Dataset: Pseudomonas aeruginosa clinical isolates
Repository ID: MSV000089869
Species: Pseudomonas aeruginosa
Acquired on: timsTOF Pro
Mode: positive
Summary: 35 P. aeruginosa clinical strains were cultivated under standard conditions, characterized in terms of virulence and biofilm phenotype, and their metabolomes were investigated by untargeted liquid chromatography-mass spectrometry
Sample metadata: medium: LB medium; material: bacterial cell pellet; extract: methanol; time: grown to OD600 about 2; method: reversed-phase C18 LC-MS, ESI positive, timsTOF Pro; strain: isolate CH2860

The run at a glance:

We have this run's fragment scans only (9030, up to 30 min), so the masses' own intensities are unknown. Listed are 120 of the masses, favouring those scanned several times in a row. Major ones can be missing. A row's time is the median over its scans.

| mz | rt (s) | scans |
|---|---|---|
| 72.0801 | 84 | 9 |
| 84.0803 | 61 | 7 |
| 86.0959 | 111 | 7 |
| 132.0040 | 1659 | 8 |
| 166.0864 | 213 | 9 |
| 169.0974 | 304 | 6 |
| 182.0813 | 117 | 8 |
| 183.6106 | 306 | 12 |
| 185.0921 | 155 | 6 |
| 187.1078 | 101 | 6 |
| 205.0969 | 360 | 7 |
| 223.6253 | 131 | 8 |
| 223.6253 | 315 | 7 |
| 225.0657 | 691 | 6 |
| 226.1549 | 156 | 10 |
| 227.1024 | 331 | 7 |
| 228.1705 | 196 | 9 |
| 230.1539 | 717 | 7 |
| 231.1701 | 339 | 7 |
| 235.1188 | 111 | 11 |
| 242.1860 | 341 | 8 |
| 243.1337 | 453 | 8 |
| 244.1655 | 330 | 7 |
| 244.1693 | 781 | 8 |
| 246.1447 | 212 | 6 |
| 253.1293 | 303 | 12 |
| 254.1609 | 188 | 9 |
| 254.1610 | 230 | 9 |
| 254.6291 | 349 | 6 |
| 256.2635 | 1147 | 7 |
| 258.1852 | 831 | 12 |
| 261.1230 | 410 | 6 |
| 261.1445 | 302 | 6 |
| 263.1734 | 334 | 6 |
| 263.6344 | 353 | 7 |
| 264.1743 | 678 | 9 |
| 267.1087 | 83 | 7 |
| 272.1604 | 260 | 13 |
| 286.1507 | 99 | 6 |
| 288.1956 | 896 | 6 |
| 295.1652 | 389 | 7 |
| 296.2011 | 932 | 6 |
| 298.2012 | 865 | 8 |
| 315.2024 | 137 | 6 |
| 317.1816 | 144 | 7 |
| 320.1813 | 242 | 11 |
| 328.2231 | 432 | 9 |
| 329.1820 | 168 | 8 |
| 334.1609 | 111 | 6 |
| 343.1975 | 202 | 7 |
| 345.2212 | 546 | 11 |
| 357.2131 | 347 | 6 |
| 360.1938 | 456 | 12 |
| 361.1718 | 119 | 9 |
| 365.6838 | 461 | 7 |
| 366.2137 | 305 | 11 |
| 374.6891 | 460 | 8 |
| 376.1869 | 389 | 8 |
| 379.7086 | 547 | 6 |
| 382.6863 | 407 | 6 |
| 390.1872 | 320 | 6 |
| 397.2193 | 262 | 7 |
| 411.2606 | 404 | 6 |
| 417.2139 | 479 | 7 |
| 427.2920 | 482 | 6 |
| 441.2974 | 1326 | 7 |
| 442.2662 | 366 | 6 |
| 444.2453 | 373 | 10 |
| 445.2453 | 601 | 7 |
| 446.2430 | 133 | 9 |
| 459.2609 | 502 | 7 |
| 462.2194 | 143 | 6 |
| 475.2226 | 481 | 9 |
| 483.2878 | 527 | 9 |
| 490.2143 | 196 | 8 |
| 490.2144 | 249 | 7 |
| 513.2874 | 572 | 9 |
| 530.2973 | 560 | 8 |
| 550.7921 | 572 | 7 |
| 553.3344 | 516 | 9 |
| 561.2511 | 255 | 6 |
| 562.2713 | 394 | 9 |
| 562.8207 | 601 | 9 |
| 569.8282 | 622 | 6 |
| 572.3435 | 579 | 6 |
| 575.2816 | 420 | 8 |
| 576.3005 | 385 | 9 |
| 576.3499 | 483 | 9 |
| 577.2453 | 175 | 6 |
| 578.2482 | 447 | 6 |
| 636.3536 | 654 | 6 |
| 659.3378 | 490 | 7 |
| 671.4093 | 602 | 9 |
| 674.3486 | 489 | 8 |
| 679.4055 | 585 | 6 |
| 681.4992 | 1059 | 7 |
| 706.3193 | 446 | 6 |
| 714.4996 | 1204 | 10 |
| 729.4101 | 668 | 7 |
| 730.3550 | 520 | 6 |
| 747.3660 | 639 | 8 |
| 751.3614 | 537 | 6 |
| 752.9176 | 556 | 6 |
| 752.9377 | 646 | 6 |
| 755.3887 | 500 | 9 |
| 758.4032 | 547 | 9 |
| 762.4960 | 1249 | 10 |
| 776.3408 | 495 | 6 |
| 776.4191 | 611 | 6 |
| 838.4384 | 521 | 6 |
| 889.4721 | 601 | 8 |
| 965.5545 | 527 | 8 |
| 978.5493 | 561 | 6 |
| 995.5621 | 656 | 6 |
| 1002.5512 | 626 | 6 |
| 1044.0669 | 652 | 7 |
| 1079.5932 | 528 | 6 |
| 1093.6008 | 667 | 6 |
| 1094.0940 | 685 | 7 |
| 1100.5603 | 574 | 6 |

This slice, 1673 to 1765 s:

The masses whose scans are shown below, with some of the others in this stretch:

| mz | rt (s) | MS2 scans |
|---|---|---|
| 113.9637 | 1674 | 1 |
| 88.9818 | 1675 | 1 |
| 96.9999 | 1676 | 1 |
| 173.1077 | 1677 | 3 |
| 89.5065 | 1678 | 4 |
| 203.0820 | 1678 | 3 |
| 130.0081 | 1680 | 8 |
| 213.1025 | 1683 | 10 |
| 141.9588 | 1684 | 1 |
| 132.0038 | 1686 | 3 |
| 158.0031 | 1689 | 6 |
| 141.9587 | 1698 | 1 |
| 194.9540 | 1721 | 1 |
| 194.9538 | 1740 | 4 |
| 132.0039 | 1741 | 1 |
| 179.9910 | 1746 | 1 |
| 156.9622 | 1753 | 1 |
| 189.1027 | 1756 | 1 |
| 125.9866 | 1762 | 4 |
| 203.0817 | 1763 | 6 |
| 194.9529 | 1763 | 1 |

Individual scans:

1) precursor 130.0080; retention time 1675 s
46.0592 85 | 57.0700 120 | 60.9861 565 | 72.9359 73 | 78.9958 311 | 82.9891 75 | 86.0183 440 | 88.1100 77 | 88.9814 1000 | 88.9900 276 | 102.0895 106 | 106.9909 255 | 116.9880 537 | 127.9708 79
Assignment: Losses from the precursor: CO2 to 86.0183.

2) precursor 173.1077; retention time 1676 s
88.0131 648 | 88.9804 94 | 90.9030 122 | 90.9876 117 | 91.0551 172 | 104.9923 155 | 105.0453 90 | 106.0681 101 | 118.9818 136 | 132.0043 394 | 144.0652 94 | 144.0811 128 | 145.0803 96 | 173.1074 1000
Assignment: Tentative composition C11H13N2+. This scan alone may not settle the call. Some main peaks are unassigned, so the spectrum may be mixed.

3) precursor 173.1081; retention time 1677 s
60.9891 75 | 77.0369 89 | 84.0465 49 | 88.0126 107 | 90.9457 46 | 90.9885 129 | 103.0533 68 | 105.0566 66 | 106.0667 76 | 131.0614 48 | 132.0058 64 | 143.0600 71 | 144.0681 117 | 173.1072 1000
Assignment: Ion formula C11H13N2+; adduct and structure open. This scan alone may not settle the call.

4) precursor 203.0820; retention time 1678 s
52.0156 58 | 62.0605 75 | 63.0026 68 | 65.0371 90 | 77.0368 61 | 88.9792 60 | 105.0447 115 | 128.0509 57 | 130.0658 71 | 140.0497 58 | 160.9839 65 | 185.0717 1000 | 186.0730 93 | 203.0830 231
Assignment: [M+H]+ of C11H10N2O2; best candidate, uncertain: Vasicinone, O=c1c2ccccc2nc2n1CCC2O. Likely class: Diazanaphthalenes.
Assigned peaks:
- 105.0447 C6H5N2+
- 130.0658 C9H8N+
- 140.0497 C10H6N+
- 185.0717 C11H9N2O+
- 203.0830 C11H11N2O2+ (precursor)
Structure candidates for C11H10N2O2 [M+H]+, most likely first:
- 0.58 Vasicinone, O=c1c2ccccc2nc2n1CCC2O
- 0.42 something else

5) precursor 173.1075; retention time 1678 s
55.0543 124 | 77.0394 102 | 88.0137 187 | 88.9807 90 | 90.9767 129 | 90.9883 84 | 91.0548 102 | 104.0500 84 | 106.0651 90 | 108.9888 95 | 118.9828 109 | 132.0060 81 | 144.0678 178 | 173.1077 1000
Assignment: Tentative composition C11H13N2+.

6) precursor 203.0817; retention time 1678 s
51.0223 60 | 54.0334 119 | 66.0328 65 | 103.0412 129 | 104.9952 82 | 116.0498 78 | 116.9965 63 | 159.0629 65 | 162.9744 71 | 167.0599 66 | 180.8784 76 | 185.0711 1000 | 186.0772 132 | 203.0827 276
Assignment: Likely formula C11H10N2O2 ([M+H]+, ion C11H11N2O2+).
Assigned peaks:
- 51.0223 C4H3+
- 54.0334 C3H4N+
- 103.0412 C7H5N+•
- 116.0498 C8H6N+
- 167.0599 C11H7N2+
- 185.0711 C11H9N2O+
- 203.0827 C11H11N2O2+ (precursor)
Structure candidates for C11H10N2O2 [M+H]+, most likely first:
- 0.10 Vasicinone, O=c1c2ccccc2nc2n1CCC2O
- 0.90 something else

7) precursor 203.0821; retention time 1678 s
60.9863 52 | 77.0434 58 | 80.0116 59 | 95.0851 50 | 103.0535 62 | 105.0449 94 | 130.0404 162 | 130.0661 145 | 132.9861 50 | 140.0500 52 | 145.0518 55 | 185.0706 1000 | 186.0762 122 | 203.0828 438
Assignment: Likely Vasicinone, O=c1c2ccccc2nc2n1CCC2O (C11H10N2O2, [M+H]+). This scan alone may not settle the call.
Assigned peaks:
- 103.0535 C8H7+
- 105.0449 C6H5N2+
- 130.0661 C9H8N+
- 140.0500 C10H6N+
- 185.0706 C11H9N2O+
- 203.0828 C11H11N2O2+ (precursor)
Structure candidates for C11H10N2O2 [M+H]+, most likely first:
- 0.83 Vasicinone, O=c1c2ccccc2nc2n1CCC2O
- 0.17 something else

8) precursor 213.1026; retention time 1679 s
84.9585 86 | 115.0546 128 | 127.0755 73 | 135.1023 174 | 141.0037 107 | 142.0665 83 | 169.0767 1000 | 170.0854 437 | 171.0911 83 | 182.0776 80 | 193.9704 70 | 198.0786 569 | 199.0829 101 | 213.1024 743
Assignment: Likely formula C13H12N2O ([M+H]+, ion C13H13N2O+). This scan alone may not settle the call.
Assigned peaks:
- 115.0546 C9H7+
- 169.0767 C11H9N2+
- 198.0786 C12H10N2O+•
- 213.1024 C13H13N2O+ (precursor)
Structure candidates for C13H12N2O [M+H]+, most likely first:
- 0.32 Harmine, COc1ccc2c(c1)[nH]c1c(C)nccc12
- 0.15 6-Methoxyharman, COc1ccc2[nH]c3c(C)nccc3c2c1
- 0.53 something else

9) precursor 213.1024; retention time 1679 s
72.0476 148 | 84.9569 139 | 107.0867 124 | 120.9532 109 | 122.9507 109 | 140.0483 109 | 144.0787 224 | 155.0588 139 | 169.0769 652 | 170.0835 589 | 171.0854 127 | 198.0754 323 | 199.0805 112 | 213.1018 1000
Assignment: Ion formula C13H13N2O+; adduct and structure open. This scan alone may not settle the call.

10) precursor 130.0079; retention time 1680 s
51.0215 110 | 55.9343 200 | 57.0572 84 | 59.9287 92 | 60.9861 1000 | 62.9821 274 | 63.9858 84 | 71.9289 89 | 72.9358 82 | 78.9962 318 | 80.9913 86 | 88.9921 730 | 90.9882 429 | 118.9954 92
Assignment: Unassigned.

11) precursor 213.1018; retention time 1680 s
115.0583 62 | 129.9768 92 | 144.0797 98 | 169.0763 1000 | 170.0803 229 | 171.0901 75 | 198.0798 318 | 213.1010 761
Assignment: Likely formula C13H12N2O ([M+H]+, ion C13H13N2O+). This scan alone may not settle the call.
Assigned peaks:
- 169.0763 C11H9N2+
- 198.0798 C12H10N2O+•
- 213.1010 C13H13N2O+ (precursor)
Structure candidates for C13H12N2O [M+H]+, most likely first:
- 0.26 Harmine, COc1ccc2c(c1)[nH]c1c(C)nccc12
- 0.10 6-Methoxyharman, COc1ccc2[nH]c3c(C)nccc3c2c1
- 0.05 7-methoxy-1-methyl-2H-pyrido[3,4-b]indole, COc1ccc2c3cc[nH]c(C)c-3nc2c1
- 0.59 something else

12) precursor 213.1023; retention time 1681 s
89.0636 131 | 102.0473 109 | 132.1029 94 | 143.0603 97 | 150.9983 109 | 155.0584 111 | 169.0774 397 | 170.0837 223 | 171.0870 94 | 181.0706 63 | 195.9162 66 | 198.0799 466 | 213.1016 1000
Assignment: Ion formula C13H13N2O+; adduct and structure open. This scan alone may not settle the call.

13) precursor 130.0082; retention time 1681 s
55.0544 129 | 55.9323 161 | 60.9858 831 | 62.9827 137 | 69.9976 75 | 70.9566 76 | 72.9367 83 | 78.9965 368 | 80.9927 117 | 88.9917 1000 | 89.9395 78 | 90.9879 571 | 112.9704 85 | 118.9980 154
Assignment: Unknown.

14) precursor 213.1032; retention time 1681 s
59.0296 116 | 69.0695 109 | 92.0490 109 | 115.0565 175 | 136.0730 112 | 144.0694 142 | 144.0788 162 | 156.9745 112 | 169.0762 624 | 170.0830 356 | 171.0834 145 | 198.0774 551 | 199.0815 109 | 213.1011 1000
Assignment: Ion formula C13H13N2O+; adduct and structure open. This scan alone may not settle the call.

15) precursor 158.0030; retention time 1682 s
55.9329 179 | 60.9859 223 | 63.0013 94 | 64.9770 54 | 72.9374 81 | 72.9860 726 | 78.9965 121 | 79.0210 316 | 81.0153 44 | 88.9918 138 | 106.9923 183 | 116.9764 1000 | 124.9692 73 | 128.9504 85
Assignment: Likely inorganic or metal-containing ion.

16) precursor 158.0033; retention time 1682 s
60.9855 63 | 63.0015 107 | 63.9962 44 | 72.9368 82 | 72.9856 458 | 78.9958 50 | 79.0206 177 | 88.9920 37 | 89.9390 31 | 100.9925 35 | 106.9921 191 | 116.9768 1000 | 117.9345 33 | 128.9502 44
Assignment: Likely inorganic or metal-containing ion.

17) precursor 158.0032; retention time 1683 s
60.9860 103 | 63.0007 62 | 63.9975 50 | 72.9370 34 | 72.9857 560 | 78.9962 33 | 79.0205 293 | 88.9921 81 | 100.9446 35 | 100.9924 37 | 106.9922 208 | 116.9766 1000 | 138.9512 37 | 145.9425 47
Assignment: Likely inorganic or metal-containing ion.

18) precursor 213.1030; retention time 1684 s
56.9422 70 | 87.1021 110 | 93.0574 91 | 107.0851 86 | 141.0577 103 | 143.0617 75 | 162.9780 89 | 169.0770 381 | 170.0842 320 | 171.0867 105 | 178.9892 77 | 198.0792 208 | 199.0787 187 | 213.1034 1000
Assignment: Likely formula C13H12N2O ([M+H]+, ion C13H13N2O+).
Assigned peaks:
- 93.0574 C6H7N+•
- 141.0577 C10H7N+•
- 169.0770 C11H9N2+
- 170.0842 C11H10N2+•
- 198.0792 C12H10N2O+•
- 213.1034 C13H13N2O+ (precursor)
Structure candidates for C13H12N2O [M+H]+, most likely first:
- 0.39 Harmine, COc1ccc2c(c1)[nH]c1c(C)nccc12
- 0.06 6-Methoxyharman, COc1ccc2[nH]c3c(C)nccc3c2c1
- 0.55 something else

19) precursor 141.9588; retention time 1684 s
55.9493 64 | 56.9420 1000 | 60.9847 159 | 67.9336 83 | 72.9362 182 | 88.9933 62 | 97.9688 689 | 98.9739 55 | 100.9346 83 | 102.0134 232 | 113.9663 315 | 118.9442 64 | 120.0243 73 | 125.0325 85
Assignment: Likely inorganic or metal-containing ion.

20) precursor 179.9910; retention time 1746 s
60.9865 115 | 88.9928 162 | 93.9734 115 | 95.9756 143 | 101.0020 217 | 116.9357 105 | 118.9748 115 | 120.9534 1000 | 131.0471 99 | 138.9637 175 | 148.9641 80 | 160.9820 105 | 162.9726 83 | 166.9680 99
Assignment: Likely inorganic or metal-containing ion.

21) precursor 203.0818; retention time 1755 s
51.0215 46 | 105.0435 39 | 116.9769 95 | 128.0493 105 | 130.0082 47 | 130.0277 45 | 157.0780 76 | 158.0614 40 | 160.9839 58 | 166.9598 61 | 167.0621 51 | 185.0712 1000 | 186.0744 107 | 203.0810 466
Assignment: Likely formula C11H10N2O2 ([M+H]+, ion C11H11N2O2+).
Assigned peaks:
- 128.0493 C9H6N+
- 185.0712 C11H9N2O+
- 203.0810 C11H11N2O2+ (precursor)
Structure candidates for C11H10N2O2 [M+H]+, most likely first:
- 0.26 Vasicinone, O=c1c2ccccc2nc2n1CCC2O
- 0.74 something else

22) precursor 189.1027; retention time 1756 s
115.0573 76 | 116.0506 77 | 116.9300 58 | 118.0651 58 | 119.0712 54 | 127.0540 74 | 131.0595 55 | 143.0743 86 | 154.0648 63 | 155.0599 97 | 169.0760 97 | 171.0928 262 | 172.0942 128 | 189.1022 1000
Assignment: Tentative composition C11H13N2O+.

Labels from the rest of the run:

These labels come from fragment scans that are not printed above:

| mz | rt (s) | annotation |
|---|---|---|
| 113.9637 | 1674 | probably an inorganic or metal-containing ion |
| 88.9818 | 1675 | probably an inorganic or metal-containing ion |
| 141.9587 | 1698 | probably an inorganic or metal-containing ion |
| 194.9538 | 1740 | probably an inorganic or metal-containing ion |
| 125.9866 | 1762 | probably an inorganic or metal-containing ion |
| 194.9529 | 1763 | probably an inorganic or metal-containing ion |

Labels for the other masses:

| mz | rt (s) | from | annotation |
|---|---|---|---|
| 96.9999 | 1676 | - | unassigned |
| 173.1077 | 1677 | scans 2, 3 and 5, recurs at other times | tentatively C11H13N2+ (the spectrum may be mixed) (perhaps background, or a peak's tail) |
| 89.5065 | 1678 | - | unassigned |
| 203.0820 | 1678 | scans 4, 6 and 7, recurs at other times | likely Vasicinone, C11H10N2O2 [M+H]+ (perhaps background, or a peak's tail) |
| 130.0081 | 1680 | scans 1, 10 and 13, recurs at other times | unassigned (perhaps background, or a peak's tail) |
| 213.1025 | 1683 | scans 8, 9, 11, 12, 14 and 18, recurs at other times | probably C13H12N2O [M+H]+ (perhaps background, or a peak's tail) |
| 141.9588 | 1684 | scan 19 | probably an inorganic or metal-containing ion |
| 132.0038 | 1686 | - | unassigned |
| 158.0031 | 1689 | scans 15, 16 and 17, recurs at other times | probably an inorganic or metal-containing ion (perhaps background, or a peak's tail) |
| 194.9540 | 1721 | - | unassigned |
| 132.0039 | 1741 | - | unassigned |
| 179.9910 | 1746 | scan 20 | probably an inorganic or metal-containing ion |
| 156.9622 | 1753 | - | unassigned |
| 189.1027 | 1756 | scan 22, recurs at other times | tentatively C11H13N2O+ (perhaps background, or a peak's tail) |
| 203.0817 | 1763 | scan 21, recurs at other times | probably C11H10N2O2 [M+H]+ (perhaps background, or a peak's tail) |